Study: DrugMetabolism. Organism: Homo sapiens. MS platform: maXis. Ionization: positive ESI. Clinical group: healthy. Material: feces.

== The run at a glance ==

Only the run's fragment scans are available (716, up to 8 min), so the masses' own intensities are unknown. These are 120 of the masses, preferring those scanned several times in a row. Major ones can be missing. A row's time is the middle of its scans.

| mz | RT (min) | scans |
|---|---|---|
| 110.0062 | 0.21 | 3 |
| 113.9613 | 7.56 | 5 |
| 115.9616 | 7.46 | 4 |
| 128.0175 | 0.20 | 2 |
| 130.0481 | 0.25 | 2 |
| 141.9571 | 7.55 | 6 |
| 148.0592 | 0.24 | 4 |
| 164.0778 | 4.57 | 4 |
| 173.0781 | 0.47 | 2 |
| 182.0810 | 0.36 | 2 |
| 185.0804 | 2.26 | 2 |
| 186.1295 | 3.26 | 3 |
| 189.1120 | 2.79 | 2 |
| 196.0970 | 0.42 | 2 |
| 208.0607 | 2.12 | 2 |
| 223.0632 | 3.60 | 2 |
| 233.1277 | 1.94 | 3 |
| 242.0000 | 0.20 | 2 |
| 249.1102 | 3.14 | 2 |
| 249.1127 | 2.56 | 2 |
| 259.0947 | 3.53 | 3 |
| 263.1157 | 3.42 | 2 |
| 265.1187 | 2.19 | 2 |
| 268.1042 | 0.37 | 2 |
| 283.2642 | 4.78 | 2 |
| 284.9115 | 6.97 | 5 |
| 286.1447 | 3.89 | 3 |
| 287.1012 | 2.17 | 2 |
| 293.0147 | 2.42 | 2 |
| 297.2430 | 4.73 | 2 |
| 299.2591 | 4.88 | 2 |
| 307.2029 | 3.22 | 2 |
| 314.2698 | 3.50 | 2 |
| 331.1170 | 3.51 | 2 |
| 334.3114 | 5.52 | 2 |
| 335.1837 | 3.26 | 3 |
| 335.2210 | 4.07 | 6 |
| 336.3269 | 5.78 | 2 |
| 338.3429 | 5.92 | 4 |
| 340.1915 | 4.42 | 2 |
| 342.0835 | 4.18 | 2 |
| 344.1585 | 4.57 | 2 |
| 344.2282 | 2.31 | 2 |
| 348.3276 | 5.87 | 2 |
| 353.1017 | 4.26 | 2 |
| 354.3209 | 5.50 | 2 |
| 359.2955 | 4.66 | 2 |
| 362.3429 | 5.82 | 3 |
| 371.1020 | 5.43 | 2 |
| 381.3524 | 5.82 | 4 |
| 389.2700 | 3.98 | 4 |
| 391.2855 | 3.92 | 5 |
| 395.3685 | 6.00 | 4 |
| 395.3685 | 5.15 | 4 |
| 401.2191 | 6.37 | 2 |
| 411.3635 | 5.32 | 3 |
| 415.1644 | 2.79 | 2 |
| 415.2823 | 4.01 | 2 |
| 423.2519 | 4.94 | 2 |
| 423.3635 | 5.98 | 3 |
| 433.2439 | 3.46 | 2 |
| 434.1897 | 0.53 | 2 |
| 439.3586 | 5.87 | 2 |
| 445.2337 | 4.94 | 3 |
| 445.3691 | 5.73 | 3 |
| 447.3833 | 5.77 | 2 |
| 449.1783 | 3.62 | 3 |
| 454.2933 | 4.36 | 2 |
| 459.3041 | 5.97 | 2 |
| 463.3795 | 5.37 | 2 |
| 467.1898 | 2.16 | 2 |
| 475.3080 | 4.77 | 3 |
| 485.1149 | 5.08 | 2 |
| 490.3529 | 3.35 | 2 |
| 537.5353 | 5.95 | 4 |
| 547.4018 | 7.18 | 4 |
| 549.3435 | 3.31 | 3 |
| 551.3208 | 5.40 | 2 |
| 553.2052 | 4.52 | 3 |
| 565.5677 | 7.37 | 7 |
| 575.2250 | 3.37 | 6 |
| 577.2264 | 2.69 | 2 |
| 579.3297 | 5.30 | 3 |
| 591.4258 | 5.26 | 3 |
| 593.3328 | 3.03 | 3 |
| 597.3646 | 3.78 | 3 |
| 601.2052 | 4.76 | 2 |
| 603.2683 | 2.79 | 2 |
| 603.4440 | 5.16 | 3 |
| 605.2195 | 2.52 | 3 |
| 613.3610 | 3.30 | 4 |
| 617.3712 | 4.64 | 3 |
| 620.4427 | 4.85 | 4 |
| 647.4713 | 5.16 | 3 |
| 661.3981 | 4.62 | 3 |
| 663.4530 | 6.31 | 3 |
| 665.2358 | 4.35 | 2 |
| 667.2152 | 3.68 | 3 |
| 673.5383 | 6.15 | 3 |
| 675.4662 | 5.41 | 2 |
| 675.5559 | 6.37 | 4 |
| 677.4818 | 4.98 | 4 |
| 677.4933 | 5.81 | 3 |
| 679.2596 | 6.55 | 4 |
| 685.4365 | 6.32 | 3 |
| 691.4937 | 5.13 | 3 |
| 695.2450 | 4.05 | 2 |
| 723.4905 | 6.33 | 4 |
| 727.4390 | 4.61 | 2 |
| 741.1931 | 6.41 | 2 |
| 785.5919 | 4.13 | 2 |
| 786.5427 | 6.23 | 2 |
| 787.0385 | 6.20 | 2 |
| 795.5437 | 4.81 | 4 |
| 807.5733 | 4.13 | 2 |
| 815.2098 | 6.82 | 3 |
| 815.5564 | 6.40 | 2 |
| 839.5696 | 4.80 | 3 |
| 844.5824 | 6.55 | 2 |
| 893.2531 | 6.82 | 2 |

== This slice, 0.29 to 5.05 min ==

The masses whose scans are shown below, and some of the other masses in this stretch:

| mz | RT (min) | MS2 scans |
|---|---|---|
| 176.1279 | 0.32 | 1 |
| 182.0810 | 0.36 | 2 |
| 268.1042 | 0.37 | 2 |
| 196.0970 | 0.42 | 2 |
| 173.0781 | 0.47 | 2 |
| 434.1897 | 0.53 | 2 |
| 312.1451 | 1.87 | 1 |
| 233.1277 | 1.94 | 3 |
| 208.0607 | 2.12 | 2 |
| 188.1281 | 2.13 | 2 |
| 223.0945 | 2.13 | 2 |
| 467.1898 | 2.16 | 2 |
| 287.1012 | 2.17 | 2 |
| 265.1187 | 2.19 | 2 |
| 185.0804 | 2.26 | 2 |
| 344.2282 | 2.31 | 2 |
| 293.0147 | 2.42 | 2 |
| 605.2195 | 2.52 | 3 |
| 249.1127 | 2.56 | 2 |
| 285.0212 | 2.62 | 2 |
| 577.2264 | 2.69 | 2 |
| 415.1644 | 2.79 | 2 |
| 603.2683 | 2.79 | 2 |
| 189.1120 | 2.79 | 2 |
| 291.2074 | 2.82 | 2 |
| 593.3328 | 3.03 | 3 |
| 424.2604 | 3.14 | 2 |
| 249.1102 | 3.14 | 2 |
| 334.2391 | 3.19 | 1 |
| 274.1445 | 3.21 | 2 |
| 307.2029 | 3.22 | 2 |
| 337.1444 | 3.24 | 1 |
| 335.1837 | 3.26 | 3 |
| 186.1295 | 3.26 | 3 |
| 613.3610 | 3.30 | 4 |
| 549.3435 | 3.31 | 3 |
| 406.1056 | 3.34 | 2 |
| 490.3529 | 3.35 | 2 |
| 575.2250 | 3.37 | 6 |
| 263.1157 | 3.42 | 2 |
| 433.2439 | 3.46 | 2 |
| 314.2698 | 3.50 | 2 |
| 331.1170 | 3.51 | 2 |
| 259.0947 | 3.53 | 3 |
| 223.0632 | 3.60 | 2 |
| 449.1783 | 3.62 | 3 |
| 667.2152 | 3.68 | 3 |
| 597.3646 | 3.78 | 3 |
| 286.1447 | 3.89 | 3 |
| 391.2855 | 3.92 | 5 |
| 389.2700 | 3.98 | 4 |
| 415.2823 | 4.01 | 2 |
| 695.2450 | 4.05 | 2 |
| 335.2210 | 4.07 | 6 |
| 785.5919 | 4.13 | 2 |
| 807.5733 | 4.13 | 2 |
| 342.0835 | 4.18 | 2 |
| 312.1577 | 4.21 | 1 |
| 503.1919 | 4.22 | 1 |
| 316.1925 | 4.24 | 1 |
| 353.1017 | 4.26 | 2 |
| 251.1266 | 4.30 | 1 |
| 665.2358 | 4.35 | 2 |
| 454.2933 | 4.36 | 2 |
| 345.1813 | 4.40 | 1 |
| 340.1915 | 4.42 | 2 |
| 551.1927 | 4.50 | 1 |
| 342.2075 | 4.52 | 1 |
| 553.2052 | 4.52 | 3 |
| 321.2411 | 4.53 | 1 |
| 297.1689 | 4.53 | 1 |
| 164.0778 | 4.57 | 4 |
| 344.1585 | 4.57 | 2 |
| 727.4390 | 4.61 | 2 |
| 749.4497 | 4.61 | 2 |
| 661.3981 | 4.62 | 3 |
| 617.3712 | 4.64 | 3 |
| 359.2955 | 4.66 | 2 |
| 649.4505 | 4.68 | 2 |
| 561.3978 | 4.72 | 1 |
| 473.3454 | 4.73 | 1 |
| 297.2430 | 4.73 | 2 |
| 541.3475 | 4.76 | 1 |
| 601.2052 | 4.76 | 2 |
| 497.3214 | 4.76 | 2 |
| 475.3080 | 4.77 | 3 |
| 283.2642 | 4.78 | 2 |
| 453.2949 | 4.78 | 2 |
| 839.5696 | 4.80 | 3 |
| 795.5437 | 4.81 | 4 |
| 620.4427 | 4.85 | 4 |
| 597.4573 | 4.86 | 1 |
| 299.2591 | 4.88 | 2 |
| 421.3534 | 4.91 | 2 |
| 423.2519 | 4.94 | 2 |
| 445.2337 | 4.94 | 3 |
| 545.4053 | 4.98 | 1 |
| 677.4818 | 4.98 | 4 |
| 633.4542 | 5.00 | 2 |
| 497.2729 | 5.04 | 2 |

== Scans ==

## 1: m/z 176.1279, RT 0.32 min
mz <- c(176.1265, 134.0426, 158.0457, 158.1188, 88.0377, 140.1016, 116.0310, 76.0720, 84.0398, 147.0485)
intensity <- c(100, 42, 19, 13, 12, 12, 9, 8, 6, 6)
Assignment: Best ion formula, uncertain: C8H18NO3+.

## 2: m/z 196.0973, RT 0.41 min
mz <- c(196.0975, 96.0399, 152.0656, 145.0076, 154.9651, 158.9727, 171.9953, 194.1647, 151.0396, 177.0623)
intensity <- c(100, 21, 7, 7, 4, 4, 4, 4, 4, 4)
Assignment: Neutral losses: C2H7N to 151.0396.

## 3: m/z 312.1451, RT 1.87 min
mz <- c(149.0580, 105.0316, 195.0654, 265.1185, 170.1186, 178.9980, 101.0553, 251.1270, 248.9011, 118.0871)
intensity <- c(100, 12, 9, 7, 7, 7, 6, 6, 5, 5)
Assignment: Tentative formulas, best first: C15H22NO6+, score 0.40. Fragments with one fitting formula: 118.0871 C5H12NO2+.

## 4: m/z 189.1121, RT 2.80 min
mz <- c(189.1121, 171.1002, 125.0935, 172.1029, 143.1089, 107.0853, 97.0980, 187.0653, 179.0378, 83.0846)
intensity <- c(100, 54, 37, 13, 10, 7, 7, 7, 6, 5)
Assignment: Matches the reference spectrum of Azelaic acid. Formula C9H16O4, ion [M+H]+, structure O=C(O)CCCCCCCC(=O)O. Lipid shorthand: FA 9:1;O2.
Peaks: 189.1121 C9H17O4+ (precursor); 171.1002 C9H15O3+ loss of H2O; 107.0853 C8H11+; 83.0846 C6H11+

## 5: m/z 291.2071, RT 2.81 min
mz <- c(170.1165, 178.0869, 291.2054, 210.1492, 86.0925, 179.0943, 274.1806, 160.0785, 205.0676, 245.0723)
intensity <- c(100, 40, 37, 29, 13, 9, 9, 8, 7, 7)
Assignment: Tentative formulas, best first: C17H27N2O2+, score 0.85. The first would be C17H26N2O2 as [M+H]+. Assuming C17H27N2O2+: peaks explained: 274.1806 C17H24NO2+, 210.1492 C12H20NO2+, 178.0869 C10H12NO2+, 170.1165 C9H16NO2+.

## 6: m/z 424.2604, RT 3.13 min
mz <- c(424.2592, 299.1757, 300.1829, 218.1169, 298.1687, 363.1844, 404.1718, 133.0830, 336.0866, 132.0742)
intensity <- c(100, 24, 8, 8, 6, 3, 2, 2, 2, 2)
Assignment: Tentative formulas, best first: C25H34N3O3+, score 0.12.

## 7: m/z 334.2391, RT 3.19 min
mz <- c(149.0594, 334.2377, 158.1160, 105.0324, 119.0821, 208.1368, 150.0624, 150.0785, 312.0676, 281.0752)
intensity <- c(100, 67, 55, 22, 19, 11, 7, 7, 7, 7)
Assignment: Best ion formula, uncertain: C20H32NO3+.
Peaks: 334.2377 C20H32NO3+ (precursor); 158.1160 C8H16NO2+; 149.0594 C9H9O2+; 105.0324 C7H5O+

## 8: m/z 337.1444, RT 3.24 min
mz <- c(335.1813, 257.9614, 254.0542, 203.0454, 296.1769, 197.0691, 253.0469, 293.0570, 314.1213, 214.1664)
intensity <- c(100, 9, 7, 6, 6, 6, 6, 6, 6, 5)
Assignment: Best ion formula, uncertain: C19H22NaO4+. Another ion of the same compound would help confirm this.

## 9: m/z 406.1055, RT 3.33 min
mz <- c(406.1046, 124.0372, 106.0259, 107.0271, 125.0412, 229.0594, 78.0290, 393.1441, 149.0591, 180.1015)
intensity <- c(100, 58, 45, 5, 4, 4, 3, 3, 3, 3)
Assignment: Tentative formulas, best first: C16H19F3N3O4S+, score 0.82; C18H20N3O6S+, score 0.17. The first would be C16H18F3N3O4S as [M+H]+.

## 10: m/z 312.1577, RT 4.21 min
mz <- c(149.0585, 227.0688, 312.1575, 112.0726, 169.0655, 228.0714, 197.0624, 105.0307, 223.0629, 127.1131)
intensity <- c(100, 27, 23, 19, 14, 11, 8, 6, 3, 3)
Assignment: Composition C19H22NO3+; not identified further. A better scan would help confirm this.
Peaks: 312.1575 C19H22NO3+ (precursor); 227.0688 C14H11O3+ loss of C5H11N; 169.0655 C12H9O+; 149.0585 C9H9O2+

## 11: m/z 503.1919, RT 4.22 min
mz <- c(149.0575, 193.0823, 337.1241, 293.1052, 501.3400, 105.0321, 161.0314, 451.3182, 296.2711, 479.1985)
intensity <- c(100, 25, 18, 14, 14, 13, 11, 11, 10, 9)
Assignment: Ion C26H31O10+, likely [M+H]+ of C26H30O10; structure open. A better scan would help confirm this.
Possible structures for C26H30O10 [M+H]+ (probability): 0.18 O=C(CCC(=O)OCCOCCOC(=O)c1ccccc1)OCCOCCOC(=O)c1ccccc1 (in silico); 0.82 none of these
Peaks: 149.0575 C9H9O2+; 105.0321 C7H5O+

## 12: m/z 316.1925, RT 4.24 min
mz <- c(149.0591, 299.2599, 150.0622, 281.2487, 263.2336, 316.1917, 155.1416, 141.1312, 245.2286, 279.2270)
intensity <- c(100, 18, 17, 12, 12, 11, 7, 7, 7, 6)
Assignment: Best ion formula, uncertain: C19H26NO3+. A better scan would help confirm this.
Possible structures for C19H22O3 [M+NH4]+ (probability): 0.26 2-(4-tert-butylphenoxy)ethyl benzoate, CC(C)(C)c1ccc(OCCOC(=O)c2ccccc2)cc1; 0.74 none of these
Peaks: 316.1917 C19H26NO3+ (precursor); 155.1416 C10H19O+; 149.0591 C9H9O2+

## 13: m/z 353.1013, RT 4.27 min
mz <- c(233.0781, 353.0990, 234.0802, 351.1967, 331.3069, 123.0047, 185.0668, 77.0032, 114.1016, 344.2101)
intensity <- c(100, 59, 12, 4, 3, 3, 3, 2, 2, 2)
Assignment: Ion C18H18NaO6+, likely [M+Na]+ of C18H18O6; structure open. A better scan would help confirm this.
Possible structures for C18H18O6 [M+Na]+ (probability): 0.18 O=C(OCCOCCOC(=O)c1ccccc1O)c1ccccc1 (in silico); 0.82 none of these

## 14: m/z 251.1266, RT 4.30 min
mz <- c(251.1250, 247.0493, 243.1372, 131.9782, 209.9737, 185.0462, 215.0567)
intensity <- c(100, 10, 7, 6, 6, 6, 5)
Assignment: Best ion formula, uncertain: C12H20NaO4+. A better scan would help confirm this.

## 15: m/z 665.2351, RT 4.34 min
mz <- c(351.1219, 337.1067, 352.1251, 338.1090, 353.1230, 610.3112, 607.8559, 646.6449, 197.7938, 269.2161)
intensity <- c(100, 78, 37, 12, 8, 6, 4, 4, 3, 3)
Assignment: Tentative formulas, best first: C39H37O10+, score 0.30.

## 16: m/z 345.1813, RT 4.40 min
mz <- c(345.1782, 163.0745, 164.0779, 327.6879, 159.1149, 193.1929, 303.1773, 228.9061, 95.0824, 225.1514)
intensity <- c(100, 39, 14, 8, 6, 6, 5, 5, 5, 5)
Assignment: Ion C19H25N2O4+, likely [M+H]+ of C19H24N2O4; structure open. A better scan would help confirm this.
Peaks: 345.1782 C19H25N2O4+ (precursor); 163.0745 C10H11O2+; 159.1149 C12H15+

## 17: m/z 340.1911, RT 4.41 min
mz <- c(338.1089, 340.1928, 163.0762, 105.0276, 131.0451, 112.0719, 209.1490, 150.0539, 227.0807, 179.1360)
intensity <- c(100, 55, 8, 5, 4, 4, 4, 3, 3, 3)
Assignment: Best ion formula, uncertain: C21H26NO3+. A better scan would help confirm this. Some main peaks are unassigned, so the spectrum may be mixed.

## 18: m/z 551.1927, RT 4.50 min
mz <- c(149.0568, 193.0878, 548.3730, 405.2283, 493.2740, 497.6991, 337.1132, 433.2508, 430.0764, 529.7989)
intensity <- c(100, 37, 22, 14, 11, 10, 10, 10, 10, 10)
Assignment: Best ion formula, uncertain: C30H31O10+. A better scan would help confirm this. Some main peaks are unassigned, so the spectrum may be mixed.

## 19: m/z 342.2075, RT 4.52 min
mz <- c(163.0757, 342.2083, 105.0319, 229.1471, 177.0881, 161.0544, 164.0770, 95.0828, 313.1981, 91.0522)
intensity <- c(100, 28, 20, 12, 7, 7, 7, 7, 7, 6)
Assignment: Best ion formula, uncertain: C21H28NO3+. A better scan would help confirm this.
Peaks: 342.2083 C21H28NO3+ (precursor); 163.0757 C10H11O2+; 105.0319 C7H5O+; 91.0522 C7H7+

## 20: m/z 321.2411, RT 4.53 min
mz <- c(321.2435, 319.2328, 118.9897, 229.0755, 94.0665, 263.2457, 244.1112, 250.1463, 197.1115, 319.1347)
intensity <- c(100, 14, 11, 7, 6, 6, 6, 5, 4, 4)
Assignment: Best ion formula, uncertain: C20H33O3+. A better scan would help confirm this.

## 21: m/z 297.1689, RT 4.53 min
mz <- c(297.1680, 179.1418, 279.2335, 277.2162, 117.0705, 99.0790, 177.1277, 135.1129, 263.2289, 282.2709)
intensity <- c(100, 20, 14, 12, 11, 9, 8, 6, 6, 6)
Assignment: Unknown.

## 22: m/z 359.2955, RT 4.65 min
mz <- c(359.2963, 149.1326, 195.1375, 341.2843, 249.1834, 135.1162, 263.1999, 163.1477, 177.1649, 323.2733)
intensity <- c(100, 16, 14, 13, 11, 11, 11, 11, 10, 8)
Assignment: Tentatively Lithocholic acid, CC(CCC(=O)O)C1CCC2C3CCC4CC(O)CCC4(C)C3CCC12C or a related isomer (C24H40O3, [M+H-H2O]+). Class: Steroids and steroid derivatives.
Peaks: 359.2963 C24H39O2+ (precursor); 341.2843 C24H37O+ loss of H2O; 323.2733 C24H35+ loss of 2 H2O; 263.1999 C17H27O2+ loss of C7H12; 249.1834 C16H25O2+; 195.1375 C12H19O2+; 177.1649 C13H21+; 163.1477 C12H19+; 149.1326 C11H17+; 135.1162 C10H15+

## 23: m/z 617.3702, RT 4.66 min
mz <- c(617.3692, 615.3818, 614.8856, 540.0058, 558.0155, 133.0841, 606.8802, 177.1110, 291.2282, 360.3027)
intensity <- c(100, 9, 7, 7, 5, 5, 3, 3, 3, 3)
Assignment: Best ion formula, uncertain: C28H57O14+. A better scan would help confirm this.

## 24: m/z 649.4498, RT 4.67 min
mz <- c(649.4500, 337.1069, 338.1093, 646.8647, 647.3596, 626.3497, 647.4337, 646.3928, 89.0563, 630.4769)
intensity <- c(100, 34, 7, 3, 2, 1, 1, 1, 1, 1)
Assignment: Best ion formula, uncertain: C32H66NaO11+. Another ion of the same compound would help confirm this.

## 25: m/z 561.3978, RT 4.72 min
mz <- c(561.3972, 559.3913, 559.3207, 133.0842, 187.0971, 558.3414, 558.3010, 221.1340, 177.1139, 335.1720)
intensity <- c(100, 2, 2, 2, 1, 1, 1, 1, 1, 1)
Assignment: Best ion formula, uncertain: C28H58NaO9+. A better scan would help confirm this.

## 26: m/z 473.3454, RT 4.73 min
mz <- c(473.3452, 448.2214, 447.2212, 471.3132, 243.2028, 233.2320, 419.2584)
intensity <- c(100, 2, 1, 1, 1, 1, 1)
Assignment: Best ion formula, uncertain: C26H49O7+. A better scan would help confirm this.

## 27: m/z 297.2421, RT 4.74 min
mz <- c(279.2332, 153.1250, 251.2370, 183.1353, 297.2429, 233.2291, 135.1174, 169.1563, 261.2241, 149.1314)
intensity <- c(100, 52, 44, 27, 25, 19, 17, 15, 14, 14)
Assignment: Ion C18H33O3+, likely [M+H]+ of C18H32O3; structure open.
Peaks: 297.2429 C18H33O3+ (precursor); 279.2332 C18H31O2+ loss of H2O; 251.2370 C17H31O+ loss of CH2O2; 183.1353 C11H19O2+; 169.1563 C11H21O+; 149.1314 C11H17+; 135.1174 C10H15+

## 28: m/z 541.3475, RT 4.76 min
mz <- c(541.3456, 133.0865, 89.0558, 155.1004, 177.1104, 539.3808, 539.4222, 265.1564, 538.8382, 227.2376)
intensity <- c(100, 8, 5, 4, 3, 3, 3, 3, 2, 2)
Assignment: Unknown.

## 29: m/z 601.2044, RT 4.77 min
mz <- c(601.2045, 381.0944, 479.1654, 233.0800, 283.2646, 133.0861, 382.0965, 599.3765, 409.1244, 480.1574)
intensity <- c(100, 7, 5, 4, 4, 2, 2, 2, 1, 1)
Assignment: No confident match or formula.

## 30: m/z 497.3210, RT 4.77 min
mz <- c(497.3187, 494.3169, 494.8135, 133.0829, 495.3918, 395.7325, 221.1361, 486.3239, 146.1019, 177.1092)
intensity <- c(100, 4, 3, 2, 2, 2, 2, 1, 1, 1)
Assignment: Not annotated.

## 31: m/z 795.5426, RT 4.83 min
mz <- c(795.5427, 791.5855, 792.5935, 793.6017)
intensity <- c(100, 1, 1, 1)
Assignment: Best ion formula, uncertain: C39H80NaO14+. Another ion of the same compound would help confirm this.

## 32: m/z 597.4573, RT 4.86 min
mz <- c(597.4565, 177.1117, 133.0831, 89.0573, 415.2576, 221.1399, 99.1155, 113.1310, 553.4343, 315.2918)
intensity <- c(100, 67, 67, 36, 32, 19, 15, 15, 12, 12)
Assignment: Ion C31H65O10+, likely [M+H]+ of C31H64O10; structure open.

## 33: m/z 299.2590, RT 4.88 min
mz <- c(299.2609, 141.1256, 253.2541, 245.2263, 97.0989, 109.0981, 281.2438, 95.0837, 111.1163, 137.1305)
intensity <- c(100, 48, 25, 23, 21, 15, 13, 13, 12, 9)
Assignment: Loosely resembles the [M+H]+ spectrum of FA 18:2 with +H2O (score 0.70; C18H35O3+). Tentative formulas, best first: C18H35O3+, score 0.86. Assuming C18H35O3+: assigned product ions: 281.2438 C18H33O2+, 253.2541 C17H33O+, 245.2263 C18H29+, 141.1256 C9H17O+, 137.1305 C10H17+, 111.1163 C8H15+, 95.0837 C7H11+. Neutral losses: CH2O2 to 253.2541, 3 H2O to 245.2263.

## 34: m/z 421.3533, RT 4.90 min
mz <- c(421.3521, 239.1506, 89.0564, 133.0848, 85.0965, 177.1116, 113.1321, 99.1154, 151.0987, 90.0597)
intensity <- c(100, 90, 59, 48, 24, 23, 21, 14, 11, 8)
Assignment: Composition C23H49O6+; not identified further. A better scan would help confirm this.

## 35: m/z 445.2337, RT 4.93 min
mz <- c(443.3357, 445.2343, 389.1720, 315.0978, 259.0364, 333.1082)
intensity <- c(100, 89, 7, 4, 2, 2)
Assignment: Best ion formula, uncertain: C20H39NaO7P+.

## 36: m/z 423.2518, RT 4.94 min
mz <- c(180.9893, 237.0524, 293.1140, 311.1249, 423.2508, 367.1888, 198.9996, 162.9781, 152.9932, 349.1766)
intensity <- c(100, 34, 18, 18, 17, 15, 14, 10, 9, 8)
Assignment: [M+H]+ of C20H39O7P, probably dibutyl 2-dibutoxyphosphorylbutanedioate, CCCCOC(=O)CC(C(=O)OCCCC)P(=O)(OCCCC)OCCCC.
Possible structures for C20H39O7P [M+H]+ (probability): 0.76 dibutyl 2-dibutoxyphosphorylbutanedioate, CCCCOC(=O)CC(C(=O)OCCCC)P(=O)(OCCCC)OCCCC; 0.24 none of these
Peaks: 423.2508 C20H40O7P+ (precursor); 367.1888 C16H32O7P+ loss of C4H8; 349.1766 C16H30O6P+ loss of C4H10O; 311.1249 C12H24O7P+; 293.1140 C12H22O6P+; 237.0524 C8H14O6P+; 180.9893 C4H6O6P+; 162.9781 C4H4O5P+; 152.9932 C3H6O5P+

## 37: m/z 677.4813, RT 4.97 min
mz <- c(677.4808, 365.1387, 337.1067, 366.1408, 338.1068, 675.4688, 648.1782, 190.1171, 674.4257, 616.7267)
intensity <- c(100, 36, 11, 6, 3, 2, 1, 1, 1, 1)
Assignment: Ion C34H70NaO11+, likely [M+Na]+ of C34H70O11; structure open. Class: Organooxygen compounds. Another ion of the same compound would help confirm this.

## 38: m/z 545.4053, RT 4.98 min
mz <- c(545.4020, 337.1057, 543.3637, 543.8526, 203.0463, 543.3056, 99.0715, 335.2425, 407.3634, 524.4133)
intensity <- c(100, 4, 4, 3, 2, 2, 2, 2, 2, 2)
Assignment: Best ion formula, uncertain: C28H58NaO8+. Another ion of the same compound would help confirm this.

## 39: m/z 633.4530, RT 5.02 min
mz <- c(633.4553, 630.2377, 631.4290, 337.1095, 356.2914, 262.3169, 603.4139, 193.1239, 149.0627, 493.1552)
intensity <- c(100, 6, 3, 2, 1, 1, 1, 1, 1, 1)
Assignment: Best ion formula, uncertain: C32H66NaO10+. Another ion of the same compound would help confirm this.

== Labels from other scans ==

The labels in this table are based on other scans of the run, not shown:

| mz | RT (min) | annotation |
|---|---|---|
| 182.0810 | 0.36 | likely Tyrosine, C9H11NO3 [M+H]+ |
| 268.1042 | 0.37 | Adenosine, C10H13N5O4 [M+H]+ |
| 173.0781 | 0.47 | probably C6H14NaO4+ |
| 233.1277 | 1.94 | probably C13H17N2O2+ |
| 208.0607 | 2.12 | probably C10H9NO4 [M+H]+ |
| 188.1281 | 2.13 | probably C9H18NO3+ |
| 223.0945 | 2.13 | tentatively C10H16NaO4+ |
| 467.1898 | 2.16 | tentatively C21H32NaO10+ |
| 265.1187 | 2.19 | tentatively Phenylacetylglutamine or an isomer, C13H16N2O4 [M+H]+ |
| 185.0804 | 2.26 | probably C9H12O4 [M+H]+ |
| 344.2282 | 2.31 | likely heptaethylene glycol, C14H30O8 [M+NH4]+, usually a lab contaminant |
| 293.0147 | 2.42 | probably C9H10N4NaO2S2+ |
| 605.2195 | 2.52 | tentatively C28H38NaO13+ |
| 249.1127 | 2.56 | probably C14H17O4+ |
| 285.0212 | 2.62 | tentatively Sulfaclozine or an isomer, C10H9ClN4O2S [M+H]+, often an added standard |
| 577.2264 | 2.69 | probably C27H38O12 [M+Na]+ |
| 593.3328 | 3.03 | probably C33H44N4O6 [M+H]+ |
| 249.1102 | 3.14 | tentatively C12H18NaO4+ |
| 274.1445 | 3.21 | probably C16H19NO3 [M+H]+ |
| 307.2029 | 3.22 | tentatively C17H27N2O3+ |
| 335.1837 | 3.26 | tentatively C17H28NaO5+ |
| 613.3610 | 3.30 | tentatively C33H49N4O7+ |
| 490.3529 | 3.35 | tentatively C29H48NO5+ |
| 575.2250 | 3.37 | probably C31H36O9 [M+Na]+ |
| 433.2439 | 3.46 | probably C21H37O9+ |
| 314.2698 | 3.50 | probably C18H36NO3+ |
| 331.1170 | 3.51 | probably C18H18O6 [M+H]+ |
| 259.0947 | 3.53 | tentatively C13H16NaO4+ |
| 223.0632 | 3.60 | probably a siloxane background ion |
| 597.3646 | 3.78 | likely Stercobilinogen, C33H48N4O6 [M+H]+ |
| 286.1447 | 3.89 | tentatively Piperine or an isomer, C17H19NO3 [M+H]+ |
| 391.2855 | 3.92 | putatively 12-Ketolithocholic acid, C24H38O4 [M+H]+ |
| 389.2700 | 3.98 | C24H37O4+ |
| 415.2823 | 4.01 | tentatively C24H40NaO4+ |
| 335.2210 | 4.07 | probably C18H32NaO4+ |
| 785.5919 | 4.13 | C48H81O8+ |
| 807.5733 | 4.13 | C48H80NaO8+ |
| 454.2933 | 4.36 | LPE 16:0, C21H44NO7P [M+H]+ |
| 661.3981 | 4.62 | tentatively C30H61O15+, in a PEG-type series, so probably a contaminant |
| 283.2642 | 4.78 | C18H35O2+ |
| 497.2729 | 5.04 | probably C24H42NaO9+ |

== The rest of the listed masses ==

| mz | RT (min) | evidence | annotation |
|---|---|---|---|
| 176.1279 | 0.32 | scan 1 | tentatively C8H18NO3+ |
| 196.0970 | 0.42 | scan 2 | unknown |
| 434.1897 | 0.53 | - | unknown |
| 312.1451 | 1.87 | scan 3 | unknown |
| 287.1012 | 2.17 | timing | probably [M+Na]+ of the molecule that gives 265.1187 (tentatively Phenylacetylglutamine or an isomer) |
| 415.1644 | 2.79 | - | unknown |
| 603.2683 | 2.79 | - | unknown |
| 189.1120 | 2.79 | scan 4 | putatively Azelaic acid, C9H16O4 [M+H]+ |
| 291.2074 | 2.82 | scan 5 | unknown |
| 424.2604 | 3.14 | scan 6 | unknown |
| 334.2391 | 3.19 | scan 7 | tentatively C20H32NO3+ |
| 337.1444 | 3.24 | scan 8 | tentatively C19H22NaO4+ |
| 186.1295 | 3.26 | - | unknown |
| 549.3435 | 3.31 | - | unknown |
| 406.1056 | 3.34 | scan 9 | unknown |
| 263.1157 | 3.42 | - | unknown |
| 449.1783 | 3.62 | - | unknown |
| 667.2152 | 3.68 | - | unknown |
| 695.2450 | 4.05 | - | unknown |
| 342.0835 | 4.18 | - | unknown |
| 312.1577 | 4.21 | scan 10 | probably C19H22NO3+ |
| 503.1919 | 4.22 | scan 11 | probably C26H30O10 [M+H]+ |
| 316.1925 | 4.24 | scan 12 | tentatively C19H26NO3+ |
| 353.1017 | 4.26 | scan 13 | probably C18H18O6 [M+Na]+ |
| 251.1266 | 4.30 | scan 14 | tentatively C12H20NaO4+ |
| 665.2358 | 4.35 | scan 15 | unknown |
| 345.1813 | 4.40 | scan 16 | probably C19H24N2O4 [M+H]+ |
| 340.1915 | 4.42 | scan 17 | tentatively C21H26NO3+ (the spectrum may be mixed) |
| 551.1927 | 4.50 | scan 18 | tentatively C30H31O10+ (the spectrum may be mixed) |
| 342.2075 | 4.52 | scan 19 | tentatively C21H28NO3+ |
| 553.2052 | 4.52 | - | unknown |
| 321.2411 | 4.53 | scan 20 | tentatively C20H33O3+ |
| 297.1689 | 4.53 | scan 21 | unknown |
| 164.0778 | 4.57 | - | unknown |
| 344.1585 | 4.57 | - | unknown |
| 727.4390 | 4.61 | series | probably a PEG-type polymer or detergent, one of a series 44.026 Da apart in neutral mass |
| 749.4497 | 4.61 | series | probably a PEG-type polymer or detergent, one of a series 44.026 Da apart in neutral mass |
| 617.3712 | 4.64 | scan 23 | tentatively C28H57O14+, in a PEG-type series, so probably a contaminant |
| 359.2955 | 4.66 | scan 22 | tentatively Lithocholic acid or an isomer, C24H40O3 [M+H-H2O]+ |
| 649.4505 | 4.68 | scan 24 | tentatively C32H66NaO11+ |
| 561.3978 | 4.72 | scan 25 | tentatively C28H58NaO9+ |
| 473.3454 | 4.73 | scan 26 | tentatively C26H49O7+ |
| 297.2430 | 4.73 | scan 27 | probably C18H32O3 [M+H]+ |
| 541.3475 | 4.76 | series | probably a PEG-type polymer or detergent, one of a series 44.026 Da apart in neutral mass |
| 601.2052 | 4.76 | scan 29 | unknown |
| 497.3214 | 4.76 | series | probably a PEG-type polymer or detergent, one of a series 44.026 Da apart in neutral mass |
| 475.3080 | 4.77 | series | probably a PEG-type polymer or detergent, one of a series 44.026 Da apart in neutral mass |
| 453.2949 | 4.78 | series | probably a PEG-type polymer or detergent, one of a series 44.026 Da apart in neutral mass |
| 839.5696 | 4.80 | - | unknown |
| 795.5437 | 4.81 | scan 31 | tentatively C39H80NaO14+ |
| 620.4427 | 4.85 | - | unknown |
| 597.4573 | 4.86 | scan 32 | probably C31H64O10 [M+H]+ |
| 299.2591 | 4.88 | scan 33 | unknown |
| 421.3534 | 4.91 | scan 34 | probably C23H49O6+ |
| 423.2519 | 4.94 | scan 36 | likely dibutyl 2-dibutoxyphosphorylbutanedioate, C20H39O7P [M+H]+, usually a lab contaminant |
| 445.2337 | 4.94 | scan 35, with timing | probably [M+Na]+ of the molecule that gives 423.2519 (likely dibutyl 2-dibutoxyphosphorylbutanedioate), usually a lab contaminant |
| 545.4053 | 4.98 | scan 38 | tentatively C28H58NaO8+ |
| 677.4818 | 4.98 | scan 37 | probably C34H70O11 [M+Na]+ |
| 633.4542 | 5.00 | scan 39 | tentatively C32H66NaO10+ |

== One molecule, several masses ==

- At 2.19 min, 2 masses probably come from one molecule, tentatively Phenylacetylglutamine or an isomer (C13H16N2O4): 265.1187 [M+H]+ and 287.1012 [M+Na]+.
- At 4.94 min, 2 masses probably come from one molecule, likely dibutyl 2-dibutoxyphosphorylbutanedioate (C20H39O7P), usually a lab contaminant: 423.2519 [M+H]+ and 445.2337 [M+Na]+.